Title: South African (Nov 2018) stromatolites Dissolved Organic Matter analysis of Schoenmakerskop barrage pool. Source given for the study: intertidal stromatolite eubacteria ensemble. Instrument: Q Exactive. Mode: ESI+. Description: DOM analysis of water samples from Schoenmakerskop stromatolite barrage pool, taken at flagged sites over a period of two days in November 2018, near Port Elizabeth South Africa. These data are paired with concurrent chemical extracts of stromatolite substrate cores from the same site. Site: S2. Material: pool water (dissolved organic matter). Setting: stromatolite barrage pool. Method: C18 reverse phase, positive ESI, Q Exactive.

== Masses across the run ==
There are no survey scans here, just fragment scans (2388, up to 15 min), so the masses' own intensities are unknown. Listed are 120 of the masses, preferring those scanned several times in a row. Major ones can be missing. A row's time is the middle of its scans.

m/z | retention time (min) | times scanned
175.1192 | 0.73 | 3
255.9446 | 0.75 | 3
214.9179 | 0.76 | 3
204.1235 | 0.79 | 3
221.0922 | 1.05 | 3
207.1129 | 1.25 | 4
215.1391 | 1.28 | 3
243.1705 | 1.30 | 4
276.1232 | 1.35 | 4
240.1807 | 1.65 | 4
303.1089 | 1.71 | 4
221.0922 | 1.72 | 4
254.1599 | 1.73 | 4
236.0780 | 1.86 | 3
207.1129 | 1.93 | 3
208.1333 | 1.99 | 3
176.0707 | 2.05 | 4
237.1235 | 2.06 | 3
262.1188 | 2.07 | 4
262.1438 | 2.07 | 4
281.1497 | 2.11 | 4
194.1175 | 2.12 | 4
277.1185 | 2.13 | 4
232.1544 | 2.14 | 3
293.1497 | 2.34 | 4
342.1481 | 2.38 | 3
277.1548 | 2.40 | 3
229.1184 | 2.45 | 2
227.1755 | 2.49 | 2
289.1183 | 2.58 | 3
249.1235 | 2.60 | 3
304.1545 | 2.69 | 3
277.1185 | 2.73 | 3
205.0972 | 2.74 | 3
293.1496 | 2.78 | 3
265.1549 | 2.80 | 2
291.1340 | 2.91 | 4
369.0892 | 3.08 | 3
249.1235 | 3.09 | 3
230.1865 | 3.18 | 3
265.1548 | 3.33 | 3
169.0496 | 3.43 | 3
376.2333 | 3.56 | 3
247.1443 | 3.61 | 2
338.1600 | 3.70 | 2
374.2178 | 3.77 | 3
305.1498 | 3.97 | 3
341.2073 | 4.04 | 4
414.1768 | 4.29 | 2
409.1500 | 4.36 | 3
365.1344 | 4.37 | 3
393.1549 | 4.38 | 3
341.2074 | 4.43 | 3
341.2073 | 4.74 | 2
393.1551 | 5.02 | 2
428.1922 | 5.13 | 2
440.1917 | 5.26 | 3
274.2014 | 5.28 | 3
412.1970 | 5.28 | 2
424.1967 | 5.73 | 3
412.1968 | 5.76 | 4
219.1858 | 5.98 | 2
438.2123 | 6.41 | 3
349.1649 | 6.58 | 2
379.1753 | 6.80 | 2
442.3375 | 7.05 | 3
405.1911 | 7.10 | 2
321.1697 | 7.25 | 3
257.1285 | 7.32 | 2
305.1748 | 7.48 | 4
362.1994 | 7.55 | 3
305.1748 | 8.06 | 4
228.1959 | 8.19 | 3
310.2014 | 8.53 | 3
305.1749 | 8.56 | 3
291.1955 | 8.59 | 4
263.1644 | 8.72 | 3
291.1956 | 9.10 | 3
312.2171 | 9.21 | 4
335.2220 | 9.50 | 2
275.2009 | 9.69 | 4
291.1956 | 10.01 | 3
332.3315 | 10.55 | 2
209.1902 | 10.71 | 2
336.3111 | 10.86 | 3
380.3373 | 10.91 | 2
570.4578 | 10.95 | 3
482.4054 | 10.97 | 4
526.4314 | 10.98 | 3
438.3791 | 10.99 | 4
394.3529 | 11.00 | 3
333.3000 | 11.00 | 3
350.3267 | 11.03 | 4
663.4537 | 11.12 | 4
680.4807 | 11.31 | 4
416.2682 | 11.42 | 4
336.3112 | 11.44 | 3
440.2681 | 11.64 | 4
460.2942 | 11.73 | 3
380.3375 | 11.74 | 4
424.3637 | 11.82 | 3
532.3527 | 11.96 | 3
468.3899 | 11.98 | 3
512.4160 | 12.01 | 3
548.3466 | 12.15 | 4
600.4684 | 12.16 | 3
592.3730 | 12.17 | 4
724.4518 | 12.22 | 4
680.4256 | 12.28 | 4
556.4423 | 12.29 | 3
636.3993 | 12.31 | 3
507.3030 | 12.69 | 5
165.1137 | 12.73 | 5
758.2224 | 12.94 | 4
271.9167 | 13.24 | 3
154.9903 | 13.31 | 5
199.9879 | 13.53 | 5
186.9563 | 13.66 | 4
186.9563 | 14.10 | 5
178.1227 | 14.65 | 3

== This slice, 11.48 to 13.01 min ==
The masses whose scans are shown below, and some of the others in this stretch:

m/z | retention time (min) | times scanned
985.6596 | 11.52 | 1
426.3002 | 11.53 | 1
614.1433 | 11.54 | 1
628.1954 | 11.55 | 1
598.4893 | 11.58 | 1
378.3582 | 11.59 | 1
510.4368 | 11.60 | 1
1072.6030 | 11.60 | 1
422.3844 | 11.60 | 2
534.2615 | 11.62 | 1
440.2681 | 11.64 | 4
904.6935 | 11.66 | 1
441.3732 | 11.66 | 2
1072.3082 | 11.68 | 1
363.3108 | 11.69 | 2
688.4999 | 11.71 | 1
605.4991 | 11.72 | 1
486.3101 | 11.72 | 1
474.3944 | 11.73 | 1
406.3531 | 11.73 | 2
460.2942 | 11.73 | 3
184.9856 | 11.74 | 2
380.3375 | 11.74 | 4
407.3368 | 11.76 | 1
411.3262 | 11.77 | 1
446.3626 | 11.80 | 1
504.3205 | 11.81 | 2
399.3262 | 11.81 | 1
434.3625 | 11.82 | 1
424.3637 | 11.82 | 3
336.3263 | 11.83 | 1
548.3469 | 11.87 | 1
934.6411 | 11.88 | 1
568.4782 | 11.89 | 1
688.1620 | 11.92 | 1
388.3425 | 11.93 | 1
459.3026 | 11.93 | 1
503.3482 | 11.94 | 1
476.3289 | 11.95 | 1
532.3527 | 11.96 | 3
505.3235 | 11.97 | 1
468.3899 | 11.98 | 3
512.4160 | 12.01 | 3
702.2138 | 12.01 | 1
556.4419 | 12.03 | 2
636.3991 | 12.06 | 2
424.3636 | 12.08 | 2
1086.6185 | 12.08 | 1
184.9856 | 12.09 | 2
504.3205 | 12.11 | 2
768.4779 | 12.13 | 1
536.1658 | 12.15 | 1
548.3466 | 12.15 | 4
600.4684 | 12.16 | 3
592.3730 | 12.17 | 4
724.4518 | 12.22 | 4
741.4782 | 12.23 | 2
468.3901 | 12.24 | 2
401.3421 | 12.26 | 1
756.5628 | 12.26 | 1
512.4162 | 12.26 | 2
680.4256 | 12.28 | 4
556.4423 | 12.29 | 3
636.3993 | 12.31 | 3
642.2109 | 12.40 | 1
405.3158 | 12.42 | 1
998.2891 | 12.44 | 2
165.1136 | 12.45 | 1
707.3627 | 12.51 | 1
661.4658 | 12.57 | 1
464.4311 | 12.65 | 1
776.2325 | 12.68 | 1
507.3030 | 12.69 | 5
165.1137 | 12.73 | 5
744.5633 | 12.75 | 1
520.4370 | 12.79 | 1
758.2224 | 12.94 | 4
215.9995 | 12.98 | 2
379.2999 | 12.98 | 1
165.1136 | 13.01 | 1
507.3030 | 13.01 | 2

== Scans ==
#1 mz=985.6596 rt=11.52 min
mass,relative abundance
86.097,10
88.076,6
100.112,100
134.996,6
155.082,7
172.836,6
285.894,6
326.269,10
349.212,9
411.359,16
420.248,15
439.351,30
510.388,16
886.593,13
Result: [M+H]+ of C53H88N6O11; a weak lead is CCCCCCCCCCC1OC(=O)C(CC(C)C)N(C)C(=O)C(C(C)C)NC(=O)C(Cc2ccccc2)NC(=O)C(C(C)CC)OC(=O)C(C(C)OC)NC(=O)C(C)NC(=O)C(CC(C)C)NC1=O or something close to it. Estimated probability 0.51. Likely class: Peptidomimetics.
Peak formulas, by exact mass:
  m/z 439.351 C23H45N5O3+•
  m/z 420.248 C22H34N3O5+
  m/z 411.359 C24H47N2O3+
  m/z 349.212 C19H29N2O4+
  m/z 326.269 C19H36NO3+
  m/z 155.082 C7H11N2O2+
  m/z 100.112 C6H14N+
  m/z 88.076 C4H10NO+
  m/z 86.097 C5H12N+
Candidates for C53H88N6O11 [M+H]+, with the chance of each:
  CCCCCCCCCCC1OC(=O)C(CC(C)C)N(C)C(=O)C(C(C)C)NC(=O)C(Cc2ccccc2)NC(=O)C(C(C)CC)OC(=O)C(C(C)OC)NC(=O)C(C)NC(=O)C(CC(C)C)NC1=O (0.19)
  none of these (0.81)

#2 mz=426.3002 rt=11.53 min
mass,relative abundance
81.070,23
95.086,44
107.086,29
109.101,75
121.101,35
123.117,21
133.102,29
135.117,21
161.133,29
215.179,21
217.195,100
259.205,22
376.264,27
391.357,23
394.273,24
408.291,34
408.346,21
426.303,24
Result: Ion formula C27H40NO3+; adduct and structure open. Estimated probability 0.99. Likely class: Prenol lipids.
Peak formulas, by exact mass:
  m/z 426.303 precursor
  m/z 394.273 C26H36NO2+
  m/z 376.264 C26H34NO+
  m/z 259.205 C18H27O+
  m/z 217.195 C16H25+
  m/z 215.179 C16H23+
  m/z 161.133 C12H17+
  m/z 135.117 C10H15+
  m/z 133.102 C10H13+
  m/z 123.117 C9H15+
  m/z 121.101 C9H13+
  m/z 109.101 C8H13+
  m/z 107.086 C8H11+
  m/z 95.086 C7H11+
  m/z 81.070 C6H9+

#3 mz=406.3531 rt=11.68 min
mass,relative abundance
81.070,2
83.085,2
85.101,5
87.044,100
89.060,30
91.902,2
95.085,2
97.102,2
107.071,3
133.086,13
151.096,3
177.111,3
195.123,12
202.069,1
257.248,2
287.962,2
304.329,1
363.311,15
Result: Best ion formula, uncertain: C22H48NO5+. Estimated probability 0.64.
Peak formulas, by exact mass:
  m/z 363.311 C20H43O5+
  m/z 195.123 C8H19O5+
  m/z 87.044 C4H7O2+
  m/z 85.101 C6H13+

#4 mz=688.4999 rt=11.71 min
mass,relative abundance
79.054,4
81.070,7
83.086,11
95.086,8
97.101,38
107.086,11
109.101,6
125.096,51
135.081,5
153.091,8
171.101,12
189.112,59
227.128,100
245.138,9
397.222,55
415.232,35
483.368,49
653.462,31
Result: Best ion formula, uncertain: C37H70NO10+.
Peak formulas, by exact mass:
  m/z 653.462 C37H65O9+
  m/z 483.368 C28H51O6+
  m/z 415.232 C21H35O8+
  m/z 245.138 C12H21O5+
  m/z 227.128 C12H19O4+
  m/z 189.112 C9H17O4+
  m/z 171.101 C9H15O3+
  m/z 153.091 C9H13O2+
  m/z 135.081 C9H11O+
  m/z 125.096 C8H13O+
  m/z 109.101 C8H13+
  m/z 107.086 C8H11+
  m/z 97.101 C7H13+
  m/z 95.086 C7H11+
  m/z 83.086 C6H11+
  m/z 81.070 C6H9+
  m/z 79.054 C6H7+

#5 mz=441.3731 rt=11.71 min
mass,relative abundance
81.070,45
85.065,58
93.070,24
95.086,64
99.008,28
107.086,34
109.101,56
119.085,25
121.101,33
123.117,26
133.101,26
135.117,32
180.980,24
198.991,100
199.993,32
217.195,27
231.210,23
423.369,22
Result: Ion formula C30H49O2+; adduct and structure open. Estimated probability 1.00.
Peak formulas, by exact mass:
  m/z 231.210 C17H27+
  m/z 217.195 C16H25+
  m/z 135.117 C10H15+
  m/z 133.101 C10H13+
  m/z 123.117 C9H15+
  m/z 121.101 C9H13+
  m/z 119.085 C9H11+
  m/z 109.101 C8H13+
  m/z 107.086 C8H11+
  m/z 95.086 C7H11+
  m/z 93.070 C7H9+
  m/z 85.065 C5H9O+
  m/z 81.070 C6H9+

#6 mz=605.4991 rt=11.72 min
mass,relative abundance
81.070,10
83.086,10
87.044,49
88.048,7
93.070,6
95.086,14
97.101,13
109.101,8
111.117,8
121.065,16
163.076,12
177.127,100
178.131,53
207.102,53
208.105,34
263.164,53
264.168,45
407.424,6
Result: Ion C34H69O8+, likely [M+H]+ of C34H68O8; structure open. A better scan would help confirm this. Estimated probability 0.83.
Peak formulas, by exact mass:
  m/z 407.424 C28H55O+
  m/z 263.164 C16H23O3+
  m/z 207.102 C12H15O3+
  m/z 177.127 C12H17O+
  m/z 163.076 C10H11O2+
  m/z 121.065 C8H9O+
  m/z 111.117 C8H15+
  m/z 109.101 C8H13+
  m/z 97.101 C7H13+
  m/z 95.086 C7H11+
  m/z 93.070 C7H9+
  m/z 87.044 C4H7O2+
  m/z 83.086 C6H11+
  m/z 81.070 C6H9+
Candidates for C34H68O8 [M+H]+, with the chance of each:
  CC(O)CCCCCCCCCCCCCCCCCCCCCCCC(O)CCOC1OC(CO)C(O)C(O)C1O (0.16)
  none of these (0.84)

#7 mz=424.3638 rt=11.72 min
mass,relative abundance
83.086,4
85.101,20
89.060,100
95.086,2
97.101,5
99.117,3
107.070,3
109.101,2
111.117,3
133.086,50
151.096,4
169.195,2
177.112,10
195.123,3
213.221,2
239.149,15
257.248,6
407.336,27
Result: Laureth-5, CCCCCCCCCCCCOCCOCCOCCOCCOCCO or a close isomer (C22H46O6, [M+NH4]+). Estimated probability 0.95. Likely class: Organooxygen compounds.
Peak formulas, by exact mass:
  m/z 407.336 C22H47O6+
  m/z 239.149 C10H23O6+
  m/z 151.096 C6H15O4+
  m/z 97.101 C7H13+
  m/z 85.101 C6H13+
Candidates for C22H46O6 [M+NH4]+, with the chance of each:
  Laureth-5, CCCCCCCCCCCCOCCOCCOCCOCCOCCO (0.41)
  none of these (0.59)

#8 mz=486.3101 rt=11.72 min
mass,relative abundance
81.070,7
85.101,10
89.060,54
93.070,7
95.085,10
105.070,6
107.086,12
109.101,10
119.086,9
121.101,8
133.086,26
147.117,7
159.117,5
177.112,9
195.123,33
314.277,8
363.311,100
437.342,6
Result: Best ion formula, uncertain: C22H48NO8S+. This ion alone may not settle the call. Estimated probability 0.88.
Peak formulas, by exact mass:
  m/z 363.311 C20H43O5+
  m/z 195.123 C8H19O5+
  m/z 177.112 C8H17O4+
  m/z 159.117 C12H15+
  m/z 147.117 C11H15+
  m/z 133.086 C6H13O3+
  m/z 121.101 C9H13+
  m/z 119.086 C9H11+
  m/z 109.101 C8H13+
  m/z 107.086 C8H11+
  m/z 105.070 C8H9+
  m/z 95.085 C7H11+
  m/z 93.070 C7H9+
  m/z 89.060 C4H9O2+
  m/z 85.101 C6H13+
  m/z 81.070 C6H9+

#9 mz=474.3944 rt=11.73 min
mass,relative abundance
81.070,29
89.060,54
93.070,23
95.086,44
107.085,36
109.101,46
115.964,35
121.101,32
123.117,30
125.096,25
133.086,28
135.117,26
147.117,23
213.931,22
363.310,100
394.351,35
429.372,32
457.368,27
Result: Best ion formula, uncertain: C30H52NO3+. Estimated probability 0.88.
Peak formulas, by exact mass:
  m/z 457.368 C30H49O3+
  m/z 429.372 C29H49O2+
  m/z 147.117 C11H15+
  m/z 135.117 C10H15+
  m/z 125.096 C8H13O+
  m/z 123.117 C9H15+
  m/z 121.101 C9H13+
  m/z 109.101 C8H13+
  m/z 107.085 C8H11+
  m/z 95.086 C7H11+
  m/z 93.070 C7H9+
  m/z 81.070 C6H9+

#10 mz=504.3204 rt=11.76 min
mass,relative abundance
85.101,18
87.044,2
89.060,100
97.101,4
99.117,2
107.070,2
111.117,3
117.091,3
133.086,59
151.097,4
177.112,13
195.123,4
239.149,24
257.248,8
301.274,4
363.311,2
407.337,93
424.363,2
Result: [M+NH4]+ of C22H46O9S; probably C12-alkyl-5-ethoxy-sulfate, CCCCCCCCCCCCOCCOCCOCCOCCOCCOS(=O)(=O)O or a near isomer. Estimated probability 0.74. Likely class: Organic sulfuric acids and derivatives.
Peak formulas, by exact mass:
  m/z 407.337 C22H47O6+
  m/z 257.248 C16H33O2+
  m/z 239.149 C10H23O6+
  m/z 177.112 C8H17O4+
  m/z 151.097 C6H15O4+
  m/z 133.086 C6H13O3+
  m/z 89.060 C4H9O2+
  m/z 85.101 C6H13+

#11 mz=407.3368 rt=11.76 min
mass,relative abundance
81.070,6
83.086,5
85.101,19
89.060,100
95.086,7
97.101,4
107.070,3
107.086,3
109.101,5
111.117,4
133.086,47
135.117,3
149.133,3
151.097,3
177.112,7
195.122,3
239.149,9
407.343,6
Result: Elutes with scan 7, and the two masses fit one molecule, C22H46O6, as [M+NH4]+ there and [M+H]+ here. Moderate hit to Laureth-5, CCCCCCCCCCCCOCCOCCOCCOCCOCCO; C22H46O6 as [M+H]+. The formula is firmer than the structure. The spectrum does not place double bonds or branches.
Peak formulas, by exact mass:
  m/z 239.149 C10H23O6+
  m/z 195.122 C8H19O5+
  m/z 151.097 C6H15O4+
  m/z 111.117 C8H15+
  m/z 97.101 C7H13+
  m/z 85.101 C6H13+

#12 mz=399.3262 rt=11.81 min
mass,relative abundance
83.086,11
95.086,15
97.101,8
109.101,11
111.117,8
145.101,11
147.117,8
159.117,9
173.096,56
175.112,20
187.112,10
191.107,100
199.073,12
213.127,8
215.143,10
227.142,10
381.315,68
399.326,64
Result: Ion formula C27H43O2+; adduct and structure open. Estimated probability 1.00. Likely class: Steroids and steroid derivatives.
Peak formulas, by exact mass:
  m/z 399.326 precursor
  m/z 381.315 C27H41O+
  m/z 227.142 C16H19O+
  m/z 215.143 C15H19O+
  m/z 213.127 C15H17O+
  m/z 191.107 C12H15O2+
  m/z 187.112 C13H15O+
  m/z 175.112 C12H15O+
  m/z 173.096 C12H13O+
  m/z 159.117 C12H15+
  m/z 147.117 C11H15+
  m/z 145.101 C11H13+
  m/z 111.117 C8H15+
  m/z 109.101 C8H13+
  m/z 97.101 C7H13+
  m/z 95.086 C7H11+
  m/z 83.086 C6H11+

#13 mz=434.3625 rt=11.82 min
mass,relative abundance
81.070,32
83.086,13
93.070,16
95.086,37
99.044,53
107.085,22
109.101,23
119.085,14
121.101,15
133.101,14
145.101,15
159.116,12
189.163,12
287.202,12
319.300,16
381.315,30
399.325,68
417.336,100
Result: Ion formula C27H48NO3+; adduct and structure open. Estimated probability 1.00.
Peak formulas, by exact mass:
  m/z 417.336 C27H45O3+
  m/z 399.325 C27H43O2+
  m/z 381.315 C27H41O+
  m/z 319.300 C22H39O+
  m/z 189.163 C14H21+
  m/z 159.116 C12H15+
  m/z 145.101 C11H13+
  m/z 133.101 C10H13+
  m/z 121.101 C9H13+
  m/z 119.085 C9H11+
  m/z 109.101 C8H13+
  m/z 107.085 C8H11+
  m/z 99.044 C5H7O2+
  m/z 95.086 C7H11+
  m/z 93.070 C7H9+
  m/z 83.086 C6H11+
  m/z 81.070 C6H9+

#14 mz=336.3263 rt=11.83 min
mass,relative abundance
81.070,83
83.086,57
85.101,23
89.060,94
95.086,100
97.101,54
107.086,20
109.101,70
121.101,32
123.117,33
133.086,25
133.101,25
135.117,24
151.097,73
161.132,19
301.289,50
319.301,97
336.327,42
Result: Best ion formula, uncertain: C22H42NO+. Estimated probability 0.87.
Peak formulas, by exact mass:
  m/z 336.327 precursor
  m/z 301.289 C22H37+
  m/z 161.132 C12H17+
  m/z 135.117 C10H15+
  m/z 133.101 C10H13+
  m/z 123.117 C9H15+
  m/z 121.101 C9H13+
  m/z 109.101 C8H13+
  m/z 107.086 C8H11+
  m/z 97.101 C7H13+
  m/z 95.086 C7H11+
  m/z 85.101 C6H13+
  m/z 83.086 C6H11+
  m/z 81.070 C6H9+

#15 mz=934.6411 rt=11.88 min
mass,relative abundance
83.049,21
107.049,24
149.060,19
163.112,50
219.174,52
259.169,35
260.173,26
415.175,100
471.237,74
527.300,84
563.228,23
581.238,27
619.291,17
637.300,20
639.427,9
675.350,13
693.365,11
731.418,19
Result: [M+NH4]+ of C56H84O10, probably CC(C)(C)c1cc(CCC(=O)OCC(CO)(COC(=O)CCc2cc(C(C)(C)C)c(O)c(C(C)(C)C)c2)COC(=O)CCc2cc(C(C)(C)C)c(O)c(C(C)(C)C)c2)cc(C(C)(C)C)c1O. Estimated probability 0.73.
Peak formulas, by exact mass:
  m/z 693.365 C40H53O10+
  m/z 637.300 C36H45O10+
  m/z 581.238 C32H37O10+
  m/z 527.300 C31H43O7+
  m/z 471.237 C27H35O7+
  m/z 415.175 C23H27O7+
  m/z 259.169 C17H23O2+
  m/z 219.174 C15H23O+ (piece *Cc1cc(C(C)(C)C)c(O)c(C(C)(C)C)c1)
  m/z 163.112 C11H15O+
  m/z 149.060 C9H9O2+
  m/z 107.049 C7H7O+ hydroxybenzyl
  m/z 83.049 C5H7O+
Candidates for C56H84O10 [M+NH4]+, with the chance of each:
  CC(C)(C)c1cc(CCC(=O)OCC(CO)(COC(=O)CCc2cc(C(C)(C)C)c(O)c(C(C)(C)C)c2)COC(=O)CCc2cc(C(C)(C)C)c(O)c(C(C)(C)C)c2)cc(C(C)(C)C)c1O (0.73)
  none of these (0.27)

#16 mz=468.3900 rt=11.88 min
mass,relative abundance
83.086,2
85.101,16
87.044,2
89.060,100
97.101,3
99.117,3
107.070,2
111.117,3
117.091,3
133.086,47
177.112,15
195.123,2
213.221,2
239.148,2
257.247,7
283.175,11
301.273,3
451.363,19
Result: Ion C24H54NO7+, likely [M+NH4]+ of C24H50O7; structure open. Estimated probability 0.82. Likely class: Organooxygen compounds.
Peak formulas, by exact mass:
  m/z 451.363 C24H51O7+
  m/z 283.175 C12H27O7+
  m/z 257.247 C16H33O2+
  m/z 85.101 C6H13+
Candidates for C24H50O7 [M+NH4]+, with the chance of each:
  Hexaethylene glycol monododecyl ether, CCCCCCCCCCCCOCCOCCOCCOCCOCCOCCO (0.20)
  CCCCCCCCCCC(C)OCCOCCOCCOCCOCCOCCO (in silico) (0.05)
  none of these (0.75)

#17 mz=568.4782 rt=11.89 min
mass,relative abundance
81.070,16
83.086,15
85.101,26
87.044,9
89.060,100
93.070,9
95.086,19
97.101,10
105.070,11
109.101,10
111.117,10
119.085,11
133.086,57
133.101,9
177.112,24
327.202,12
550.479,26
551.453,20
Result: [M+NH4]+ of C30H62O8; a weak lead is CCCCCCCCCCCCCCCCOCCOCCOCCOCCOCCOCCOCCO or something close to it. Estimated probability 0.52. Likely class: Organooxygen compounds.
Peak formulas, by exact mass:
  m/z 551.453 C30H63O8+
  m/z 327.202 C14H31O8+
  m/z 133.101 C10H13+
  m/z 119.085 C9H11+
  m/z 111.117 C8H15+
  m/z 109.101 C8H13+
  m/z 105.070 C8H9+
  m/z 97.101 C7H13+
  m/z 95.086 C7H11+
  m/z 93.070 C7H9+
  m/z 87.044 C4H7O2+
  m/z 85.101 C6H13+
  m/z 83.086 C6H11+
  m/z 81.070 C6H9+
Candidates for C30H62O8 [M+NH4]+, with the chance of each:
  CCCCCCCCCCCCCCCCOCCOCCOCCOCCOCCOCCOCCO (0.43)
  none of these (0.57)

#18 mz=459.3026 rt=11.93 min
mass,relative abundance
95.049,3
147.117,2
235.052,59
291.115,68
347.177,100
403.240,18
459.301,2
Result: Ion C28H44O3P+, likely [M+H]+ of C28H43O3P; structure open. Estimated probability 0.90. Likely class: Benzene and substituted derivatives.
Peak formulas, by exact mass:
  m/z 459.301 precursor
  m/z 403.240 C24H36O3P+
  m/z 347.177 C20H28O3P+
  m/z 291.115 C16H20O3P+
  m/z 235.052 C12H12O3P+
Candidates for C28H43O3P [M+H]+, with the chance of each:
  bis(2,4-ditert-butylphenyl) hydrogen phosphite, CC(C)(C)c1ccc(OP(O)Oc2ccc(C(C)(C)C)cc2C(C)(C)C)c(C(C)(C)C)c1 (0.49)
  bis(3,5-ditert-butylphenyl) hydrogen phosphite, CC(C)(C)c1cc(OP(O)Oc2cc(C(C)(C)C)cc(C(C)(C)C)c2)cc(C(C)(C)C)c1 (0.03)
  bis(3,4-ditert-butylphenyl) hydrogen phosphite, CC(C)(C)c1ccc(OP(O)Oc2ccc(C(C)(C)C)c(C(C)(C)C)c2)cc1C(C)(C)C (0.03)
  none of these (0.45)

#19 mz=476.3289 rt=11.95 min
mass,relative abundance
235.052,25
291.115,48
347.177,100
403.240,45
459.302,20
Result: Appears at about the same time as scan 18, and together they fit one molecule, C28H43O3P, as [M+H]+ there and [M+NH4]+ here. [M+NH4]+ of C28H43O3P; best candidate, uncertain: bis(2,4-ditert-butylphenyl) hydrogen phosphite, CC(C)(C)c1ccc(OP(O)Oc2ccc(C(C)(C)C)cc2C(C)(C)C)c(C(C)(C)C)c1. Estimated probability 0.57. Likely class: Benzene and substituted derivatives.
Peak formulas, by exact mass:
  m/z 459.302 C28H44O3P+
  m/z 403.240 C24H36O3P+
  m/z 347.177 C20H28O3P+
  m/z 291.115 C16H20O3P+
  m/z 235.052 C12H12O3P+
Candidates for C28H43O3P [M+NH4]+, with the chance of each:
  bis(2,4-ditert-butylphenyl) hydrogen phosphite, CC(C)(C)c1ccc(OP(O)Oc2ccc(C(C)(C)C)cc2C(C)(C)C)c(C(C)(C)C)c1 (0.57)
  none of these (0.43)

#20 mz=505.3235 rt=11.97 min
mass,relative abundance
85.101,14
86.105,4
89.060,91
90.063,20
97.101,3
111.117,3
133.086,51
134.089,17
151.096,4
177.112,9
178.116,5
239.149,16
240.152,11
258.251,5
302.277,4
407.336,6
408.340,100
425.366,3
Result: Best ion formula, uncertain: C22H50NO9S+. The selected precursor is its M+1 isotope peak. Estimated probability 0.80.

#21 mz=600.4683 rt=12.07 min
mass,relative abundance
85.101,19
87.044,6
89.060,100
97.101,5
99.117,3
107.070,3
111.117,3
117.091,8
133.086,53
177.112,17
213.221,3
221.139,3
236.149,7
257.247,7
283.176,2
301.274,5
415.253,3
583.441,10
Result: Ion formula C30H66NO10+; adduct and structure open. Estimated probability 1.00.
Peak formulas, by exact mass:
  m/z 583.441 C30H63O10+
  m/z 301.274 C18H37O3+
  m/z 257.247 C16H33O2+
  m/z 236.149 C10H22NO5+
  m/z 177.112 C8H17O4+
  m/z 133.086 C6H13O3+
  m/z 117.091 C6H13O2+
  m/z 97.101 C7H13+
  m/z 89.060 C4H9O2+
  m/z 87.044 C4H7O2+
  m/z 85.101 C6H13+

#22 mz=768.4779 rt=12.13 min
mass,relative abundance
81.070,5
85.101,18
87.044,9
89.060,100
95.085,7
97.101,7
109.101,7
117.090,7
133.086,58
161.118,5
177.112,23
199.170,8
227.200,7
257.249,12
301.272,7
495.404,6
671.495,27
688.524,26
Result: Ion C34H74NO15S+, likely [M+NH4]+ of C34H70O15S; structure open. Estimated probability 0.77.
Peak formulas, by exact mass:
  m/z 671.495 C34H71O12+
  m/z 227.200 C14H27O2+
  m/z 199.170 C12H23O2+
  m/z 177.112 C8H17O4+
  m/z 161.118 C8H17O3+
  m/z 133.086 C6H13O3+
  m/z 117.090 C6H13O2+
  m/z 109.101 C8H13+
  m/z 97.101 C7H13+
  m/z 95.085 C7H11+
  m/z 89.060 C4H9O2+
  m/z 87.044 C4H7O2+
  m/z 85.101 C6H13+
  m/z 81.070 C6H9+
Candidates for C34H70O15S [M+NH4]+, with the chance of each:
  CCCCCCCCCCCCOCCOCCOCCOCCOCCOCCOCCOCCOCCOCCOCCOS(=O)(=O)O (0.47)
  none of these (0.53)

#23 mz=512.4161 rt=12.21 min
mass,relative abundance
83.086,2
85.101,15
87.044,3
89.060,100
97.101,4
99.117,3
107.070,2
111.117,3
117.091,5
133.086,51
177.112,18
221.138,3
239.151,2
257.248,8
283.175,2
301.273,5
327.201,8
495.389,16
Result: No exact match. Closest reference: Polidocanol, CCCCCCCCCCCCOCCOCCOCCOCCOCCOCCOCCOCCOCCO ([M+NH4]+ 600.4681), shifted by -88.0524 (-C4H8O2). That gives C26H54O8 ([M+NH4]+). The scaffold is a hypothesis.
Peak formulas, by exact mass:
  m/z 495.389 C26H55O8+
  m/z 327.201 C14H31O8+
  m/z 283.175 C12H27O7+
  m/z 257.248 C16H33O2+
  m/z 221.138 C10H21O5+
  m/z 177.112 C8H17O4+
  m/z 133.086 C6H13O3+
  m/z 117.091 C6H13O2+
  m/z 111.117 C8H15+
  m/z 107.070 C4H11O3+
  m/z 99.117 C7H15+
  m/z 97.101 C7H13+
  m/z 89.060 C4H9O2+
  m/z 87.044 C4H7O2+
  m/z 85.101 C6H13+
  m/z 83.086 C6H11+

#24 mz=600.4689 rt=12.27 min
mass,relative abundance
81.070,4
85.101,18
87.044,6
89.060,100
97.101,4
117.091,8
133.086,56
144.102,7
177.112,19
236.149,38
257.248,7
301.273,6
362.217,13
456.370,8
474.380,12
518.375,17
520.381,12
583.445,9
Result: Ion formula C30H66NO10+; adduct and structure open. Estimated probability 1.00.
Peak formulas, by exact mass:
  m/z 301.273 C18H37O3+
  m/z 257.248 C16H33O2+
  m/z 236.149 C10H22NO5+
  m/z 177.112 C8H17O4+
  m/z 133.086 C6H13O3+
  m/z 117.091 C6H13O2+
  m/z 97.101 C7H13+
  m/z 89.060 C4H9O2+
  m/z 87.044 C4H7O2+
  m/z 85.101 C6H13+
  m/z 81.070 C6H9+

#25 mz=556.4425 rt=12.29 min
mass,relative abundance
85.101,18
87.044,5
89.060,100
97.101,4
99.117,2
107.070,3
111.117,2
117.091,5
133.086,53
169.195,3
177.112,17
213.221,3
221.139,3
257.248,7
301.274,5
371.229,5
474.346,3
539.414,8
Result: Ion formula C28H62NO9+; adduct and structure open. Estimated probability 1.00. Likely class: Organooxygen compounds.
Peak formulas, by exact mass:
  m/z 539.414 C28H59O9+
  m/z 301.274 C18H37O3+
  m/z 257.248 C16H33O2+
  m/z 177.112 C8H17O4+
  m/z 133.086 C6H13O3+
  m/z 117.091 C6H13O2+
  m/z 97.101 C7H13+
  m/z 89.060 C4H9O2+
  m/z 87.044 C4H7O2+
  m/z 85.101 C6H13+

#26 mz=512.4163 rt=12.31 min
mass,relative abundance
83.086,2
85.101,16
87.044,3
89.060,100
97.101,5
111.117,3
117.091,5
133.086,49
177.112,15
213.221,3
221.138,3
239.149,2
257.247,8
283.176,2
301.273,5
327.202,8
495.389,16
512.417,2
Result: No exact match. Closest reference: Polidocanol, CCCCCCCCCCCCOCCOCCOCCOCCOCCOCCOCCOCCOCCO ([M+NH4]+ 600.4681), shifted by -88.0524 (-C4H8O2). That gives C26H54O8 ([M+NH4]+). The link is tentative.
Peak formulas, by exact mass:
  m/z 512.417 precursor
  m/z 495.389 C26H55O8+
  m/z 327.202 C14H31O8+
  m/z 283.176 C12H27O7+
  m/z 257.247 C16H33O2+
  m/z 239.149 C10H23O6+
  m/z 221.138 C10H21O5+
  m/z 213.221 C14H29O+
  m/z 177.112 C8H17O4+
  m/z 133.086 C6H13O3+
  m/z 117.091 C6H13O2+
  m/z 111.117 C8H15+
  m/z 97.101 C7H13+
  m/z 89.060 C4H9O2+
  m/z 87.044 C4H7O2+
  m/z 85.101 C6H13+
  m/z 83.086 C6H11+

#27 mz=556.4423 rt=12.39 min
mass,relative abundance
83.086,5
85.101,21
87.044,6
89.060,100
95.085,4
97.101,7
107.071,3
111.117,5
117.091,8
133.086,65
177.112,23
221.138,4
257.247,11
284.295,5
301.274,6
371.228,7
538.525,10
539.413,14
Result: Ion formula C28H62NO9+; adduct and structure open. Estimated probability 1.00. Likely class: Organooxygen compounds.
Peak formulas, by exact mass:
  m/z 371.228 C16H35O9+
  m/z 301.274 C18H37O3+
  m/z 284.295 C18H38NO+
  m/z 257.247 C16H33O2+
  m/z 177.112 C8H17O4+
  m/z 133.086 C6H13O3+
  m/z 117.091 C6H13O2+
  m/z 111.117 C8H15+
  m/z 97.101 C7H13+
  m/z 89.060 C4H9O2+
  m/z 87.044 C4H7O2+
  m/z 85.101 C6H13+
  m/z 83.086 C6H11+

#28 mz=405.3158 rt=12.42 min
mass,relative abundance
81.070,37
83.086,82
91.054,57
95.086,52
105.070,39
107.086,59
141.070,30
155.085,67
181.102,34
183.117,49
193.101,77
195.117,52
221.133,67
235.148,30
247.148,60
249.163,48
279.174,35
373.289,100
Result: Best ion formula, uncertain: C29H41O+. This ion alone may not settle the call. Estimated probability 0.83.
Peak formulas, by exact mass:
  m/z 373.289 C28H37+
  m/z 279.174 C20H23O+
  m/z 249.163 C19H21+
  m/z 247.148 C19H19+
  m/z 235.148 C18H19+
  m/z 221.133 C17H17+
  m/z 195.117 C15H15+
  m/z 193.101 C15H13+
  m/z 183.117 C14H15+
  m/z 181.102 C14H13+
  m/z 155.085 C12H11+
  m/z 141.070 C11H9+
  m/z 107.086 C8H11+
  m/z 105.070 C8H9+
  m/z 95.086 C7H11+
  m/z 91.054 C7H7+
  m/z 83.086 C6H11+
  m/z 81.070 C6H9+

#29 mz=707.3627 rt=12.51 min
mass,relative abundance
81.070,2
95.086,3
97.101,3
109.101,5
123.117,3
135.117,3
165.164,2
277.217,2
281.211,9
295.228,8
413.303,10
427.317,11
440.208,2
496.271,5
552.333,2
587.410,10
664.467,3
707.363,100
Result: Small ions: 165.164 C12H21+, 135.117 C10H15+, 123.117 C9H15+, 109.101 C8H13+, 97.101 C7H13+, 95.086 C7H11+, 81.070 C6H9+. Formula: undetermined. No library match.

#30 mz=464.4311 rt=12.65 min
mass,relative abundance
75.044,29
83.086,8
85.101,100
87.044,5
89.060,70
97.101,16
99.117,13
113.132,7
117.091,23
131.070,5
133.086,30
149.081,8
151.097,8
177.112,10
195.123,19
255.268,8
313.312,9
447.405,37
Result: Ion C26H58NO5+, likely [M+NH4]+ of C26H54O5; structure open. Estimated probability 0.94. Likely class: Organooxygen compounds.
Peak formulas, by exact mass:
  m/z 447.405 C26H55O5+
  m/z 255.268 C17H35O+
  m/z 195.123 C8H19O5+
  m/z 151.097 C6H15O4+
  m/z 149.081 C6H13O4+
  m/z 131.070 C6H11O3+
  m/z 117.091 C6H13O2+
  m/z 113.132 C8H17+
  m/z 99.117 C7H15+
  m/z 97.101 C7H13+
  m/z 87.044 C4H7O2+
  m/z 85.101 C6H13+
  m/z 83.086 C6H11+
  m/z 75.044 C3H7O2+
Candidates for C26H54O5 [M+NH4]+, with the chance of each:
  CCCCCCCCCCCCCCOCC(C)OCC(C)OCC(C)OCC(C)O (in silico) (0.19)
  none of these (0.81)

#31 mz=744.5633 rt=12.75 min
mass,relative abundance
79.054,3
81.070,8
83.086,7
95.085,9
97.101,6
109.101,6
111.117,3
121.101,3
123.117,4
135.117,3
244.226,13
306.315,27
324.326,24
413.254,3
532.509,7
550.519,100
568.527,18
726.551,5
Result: Ion C41H78NO10+, likely [M+H]+ of C41H77NO10; structure open. Estimated probability 0.93. Likely class: Sphingolipids.
Peak formulas, by exact mass:
  m/z 726.551 C41H76NO9+
  m/z 550.519 C35H68NO3+
  m/z 532.509 C35H66NO2+
  m/z 324.326 C21H42NO+
  m/z 306.315 C21H40N+
  m/z 244.226 C14H30NO2+
  m/z 109.101 C8H13+
  m/z 97.101 C7H13+
  m/z 95.085 C7H11+
  m/z 83.086 C6H11+
  m/z 81.070 C6H9+
Candidates for C41H77NO10 [M+H]+, with the chance of each:
  CCCCCCCCCCCCC(O)C(=O)NC(COC1OC(C(=O)O)C(O)C(O)C1O)C(O)CCCCCCCCCC1CC1CCCCCC (0.50)
  none of these (0.50)

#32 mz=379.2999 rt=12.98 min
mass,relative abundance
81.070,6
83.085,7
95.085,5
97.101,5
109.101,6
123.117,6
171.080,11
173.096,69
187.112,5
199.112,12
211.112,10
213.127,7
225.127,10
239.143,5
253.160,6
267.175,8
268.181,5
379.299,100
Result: Ion formula C27H39O+; adduct and structure open. Estimated probability 0.99. Likely class: Steroids and steroid derivatives.
Peak formulas, by exact mass:
  m/z 379.299 precursor
  m/z 267.175 C19H23O+
  m/z 253.160 C18H21O+
  m/z 239.143 C17H19O+
  m/z 225.127 C16H17O+
  m/z 213.127 C15H17O+
  m/z 211.112 C15H15O+
  m/z 199.112 C14H15O+
  m/z 187.112 C13H15O+
  m/z 173.096 C12H13O+
  m/z 171.080 C12H11O+
  m/z 123.117 C9H15+
  m/z 109.101 C8H13+
  m/z 97.101 C7H13+
  m/z 95.085 C7H11+
  m/z 83.085 C6H11+
  m/z 81.070 C6H9+

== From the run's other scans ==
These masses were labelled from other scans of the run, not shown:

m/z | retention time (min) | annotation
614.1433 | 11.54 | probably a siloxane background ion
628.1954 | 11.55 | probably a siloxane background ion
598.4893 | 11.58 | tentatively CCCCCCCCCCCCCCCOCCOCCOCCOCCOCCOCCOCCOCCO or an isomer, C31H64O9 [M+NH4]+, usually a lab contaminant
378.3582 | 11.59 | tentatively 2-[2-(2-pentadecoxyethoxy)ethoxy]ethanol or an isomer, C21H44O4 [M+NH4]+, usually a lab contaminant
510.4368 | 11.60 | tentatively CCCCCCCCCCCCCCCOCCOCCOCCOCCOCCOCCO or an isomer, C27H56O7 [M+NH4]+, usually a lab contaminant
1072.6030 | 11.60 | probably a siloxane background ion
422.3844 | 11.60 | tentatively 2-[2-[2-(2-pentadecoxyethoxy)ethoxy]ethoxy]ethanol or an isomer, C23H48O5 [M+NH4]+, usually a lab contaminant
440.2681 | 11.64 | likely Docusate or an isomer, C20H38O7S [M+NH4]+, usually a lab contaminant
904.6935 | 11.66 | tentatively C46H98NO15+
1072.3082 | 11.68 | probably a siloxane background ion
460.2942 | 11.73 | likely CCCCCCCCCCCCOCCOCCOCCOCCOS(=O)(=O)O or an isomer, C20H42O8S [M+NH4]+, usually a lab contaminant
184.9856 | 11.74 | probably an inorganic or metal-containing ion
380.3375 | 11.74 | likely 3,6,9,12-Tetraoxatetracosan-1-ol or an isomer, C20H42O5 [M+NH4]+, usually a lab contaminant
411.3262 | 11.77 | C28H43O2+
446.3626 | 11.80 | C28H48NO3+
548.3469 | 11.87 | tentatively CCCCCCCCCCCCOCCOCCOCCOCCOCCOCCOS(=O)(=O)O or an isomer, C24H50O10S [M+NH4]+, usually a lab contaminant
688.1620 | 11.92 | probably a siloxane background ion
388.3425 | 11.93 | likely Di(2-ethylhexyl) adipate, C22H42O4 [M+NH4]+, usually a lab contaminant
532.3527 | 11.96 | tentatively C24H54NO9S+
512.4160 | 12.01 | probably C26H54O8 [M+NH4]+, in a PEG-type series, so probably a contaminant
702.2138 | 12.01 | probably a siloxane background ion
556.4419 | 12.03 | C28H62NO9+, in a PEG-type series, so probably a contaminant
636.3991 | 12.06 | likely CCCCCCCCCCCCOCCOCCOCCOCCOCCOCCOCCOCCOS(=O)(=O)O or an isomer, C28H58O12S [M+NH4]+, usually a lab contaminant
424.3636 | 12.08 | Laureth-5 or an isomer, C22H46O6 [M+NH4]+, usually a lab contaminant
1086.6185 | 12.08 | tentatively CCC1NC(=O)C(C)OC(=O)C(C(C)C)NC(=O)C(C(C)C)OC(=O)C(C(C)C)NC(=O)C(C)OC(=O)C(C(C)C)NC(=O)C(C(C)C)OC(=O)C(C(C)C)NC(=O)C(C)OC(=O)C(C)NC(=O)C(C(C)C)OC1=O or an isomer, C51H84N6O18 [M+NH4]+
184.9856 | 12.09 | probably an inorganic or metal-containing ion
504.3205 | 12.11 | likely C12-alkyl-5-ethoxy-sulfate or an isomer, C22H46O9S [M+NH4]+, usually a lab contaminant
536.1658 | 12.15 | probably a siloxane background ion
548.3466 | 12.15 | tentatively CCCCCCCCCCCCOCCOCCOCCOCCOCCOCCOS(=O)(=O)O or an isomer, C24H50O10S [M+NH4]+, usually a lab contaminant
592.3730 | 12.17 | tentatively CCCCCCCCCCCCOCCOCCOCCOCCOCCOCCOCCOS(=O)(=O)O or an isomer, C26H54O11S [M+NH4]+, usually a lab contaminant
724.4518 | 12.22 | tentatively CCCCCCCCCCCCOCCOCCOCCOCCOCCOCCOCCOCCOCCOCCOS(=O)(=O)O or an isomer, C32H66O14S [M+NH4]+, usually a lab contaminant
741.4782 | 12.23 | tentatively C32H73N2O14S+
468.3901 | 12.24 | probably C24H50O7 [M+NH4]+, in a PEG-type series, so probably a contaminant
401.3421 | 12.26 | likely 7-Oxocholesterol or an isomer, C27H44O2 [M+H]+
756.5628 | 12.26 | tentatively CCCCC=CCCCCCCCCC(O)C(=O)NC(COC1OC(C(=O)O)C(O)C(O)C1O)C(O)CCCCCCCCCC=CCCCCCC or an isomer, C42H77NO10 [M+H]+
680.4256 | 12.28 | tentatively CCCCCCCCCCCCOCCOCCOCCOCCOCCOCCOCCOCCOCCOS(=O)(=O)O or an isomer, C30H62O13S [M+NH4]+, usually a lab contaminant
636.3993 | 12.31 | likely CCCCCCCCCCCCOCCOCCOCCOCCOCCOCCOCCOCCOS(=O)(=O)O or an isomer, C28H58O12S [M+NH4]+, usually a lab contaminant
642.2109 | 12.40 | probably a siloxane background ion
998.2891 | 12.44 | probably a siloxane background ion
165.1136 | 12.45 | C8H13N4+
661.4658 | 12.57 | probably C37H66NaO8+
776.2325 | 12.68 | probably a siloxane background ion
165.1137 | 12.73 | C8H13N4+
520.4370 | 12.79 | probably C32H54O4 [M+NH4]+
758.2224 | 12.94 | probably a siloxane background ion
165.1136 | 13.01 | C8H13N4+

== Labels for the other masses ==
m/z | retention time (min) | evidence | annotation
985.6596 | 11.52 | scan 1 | tentatively CCCCCCCCCCC1OC(=O)C(CC(C)C)N(C)C(=O)C(C(C)C)NC(=O)C(Cc2ccccc2)NC(=O)C(C(C)CC)OC(=O)C(C(C)OC)NC(=O)C(C)NC(=O)C(CC(C)C)NC1=O or an isomer, C53H88N6O11 [M+H]+
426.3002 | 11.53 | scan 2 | C27H40NO3+
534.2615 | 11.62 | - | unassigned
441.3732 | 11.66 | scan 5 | C30H49O2+
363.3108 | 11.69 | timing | probably [M+H]+ of the molecule that gives 380.3375 (likely 3,6,9,12-Tetraoxatetracosan-1-ol or an isomer), usually a lab contaminant
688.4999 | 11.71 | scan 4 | tentatively C37H70NO10+
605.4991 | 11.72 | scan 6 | probably C34H68O8 [M+H]+
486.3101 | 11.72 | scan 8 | tentatively C22H48NO8S+
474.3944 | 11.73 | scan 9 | tentatively C30H52NO3+
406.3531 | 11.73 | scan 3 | tentatively C22H48NO5+
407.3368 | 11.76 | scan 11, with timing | probably [M+H]+ of the molecule that gives 424.3637 (Laureth-5 or an isomer), usually a lab contaminant
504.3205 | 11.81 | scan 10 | likely C12-alkyl-5-ethoxy-sulfate or an isomer, C22H46O9S [M+NH4]+, usually a lab contaminant
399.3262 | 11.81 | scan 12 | C27H43O2+
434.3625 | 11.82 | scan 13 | C27H48NO3+
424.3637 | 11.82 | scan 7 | Laureth-5 or an isomer, C22H46O6 [M+NH4]+, usually a lab contaminant
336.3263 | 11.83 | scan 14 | tentatively C22H42NO+
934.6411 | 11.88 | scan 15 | likely CC(C)(C)c1cc(CCC(=O)OCC(CO)(COC(=O)CCc2cc(C(C)(C)C)c(O)c(C(C)(C)C)c2)COC(=O)CCc2cc(C(C)(C)C)c(O)c(C(C)(C)C)c2)cc(C(C)(C)C)c1O, C56H84O10 [M+NH4]+, usually a lab contaminant
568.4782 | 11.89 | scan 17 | tentatively CCCCCCCCCCCCCCCCOCCOCCOCCOCCOCCOCCOCCO or an isomer, C30H62O8 [M+NH4]+, usually a lab contaminant
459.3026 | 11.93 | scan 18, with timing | probably [M+H]+ of the molecule that gives 476.3289 (C28H43O3P), usually a lab contaminant
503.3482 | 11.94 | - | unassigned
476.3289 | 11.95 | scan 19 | tentatively bis(2,4-ditert-butylphenyl) hydrogen phosphite, C28H43O3P [M+NH4]+, usually a lab contaminant
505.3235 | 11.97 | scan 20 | perhaps an isotope peak of C22H50NO9S+
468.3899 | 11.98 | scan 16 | probably C24H50O7 [M+NH4]+, in a PEG-type series, so probably a contaminant
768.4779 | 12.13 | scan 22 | probably C34H70O15S [M+NH4]+, in a PEG-type series, so probably a contaminant
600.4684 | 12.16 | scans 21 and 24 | C30H66NO10+, in a PEG-type series, so probably a contaminant
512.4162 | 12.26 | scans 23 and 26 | probably C26H54O8 [M+NH4]+, in a PEG-type series, so probably a contaminant
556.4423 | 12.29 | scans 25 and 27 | C28H62NO9+, in a PEG-type series, so probably a contaminant
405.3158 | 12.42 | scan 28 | tentatively C29H41O+
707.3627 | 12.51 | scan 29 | unassigned
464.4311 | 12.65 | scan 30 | probably C26H54O5 [M+NH4]+
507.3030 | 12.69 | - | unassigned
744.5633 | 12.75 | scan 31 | probably C41H77NO10 [M+H]+
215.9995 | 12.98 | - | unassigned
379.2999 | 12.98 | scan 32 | C27H39O+
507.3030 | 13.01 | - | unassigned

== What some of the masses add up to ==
- At 11.74 min, 2 masses probably come from one molecule, likely 3,6,9,12-Tetraoxatetracosan-1-ol or an isomer (C20H42O5), usually a lab contaminant: 380.3375 [M+NH4]+ and 363.3108 [M+H]+.
- At 11.82 min, 2 masses probably come from one molecule, Laureth-5 or an isomer (C22H46O6), usually a lab contaminant: 424.3637 [M+NH4]+ and 407.3368 [M+H]+.
- At 11.95 min, 2 masses probably come from one molecule, tentatively bis(2,4-ditert-butylphenyl) hydrogen phosphite (C28H43O3P), usually a lab contaminant: 476.3289 [M+NH4]+ and 459.3026 [M+H]+.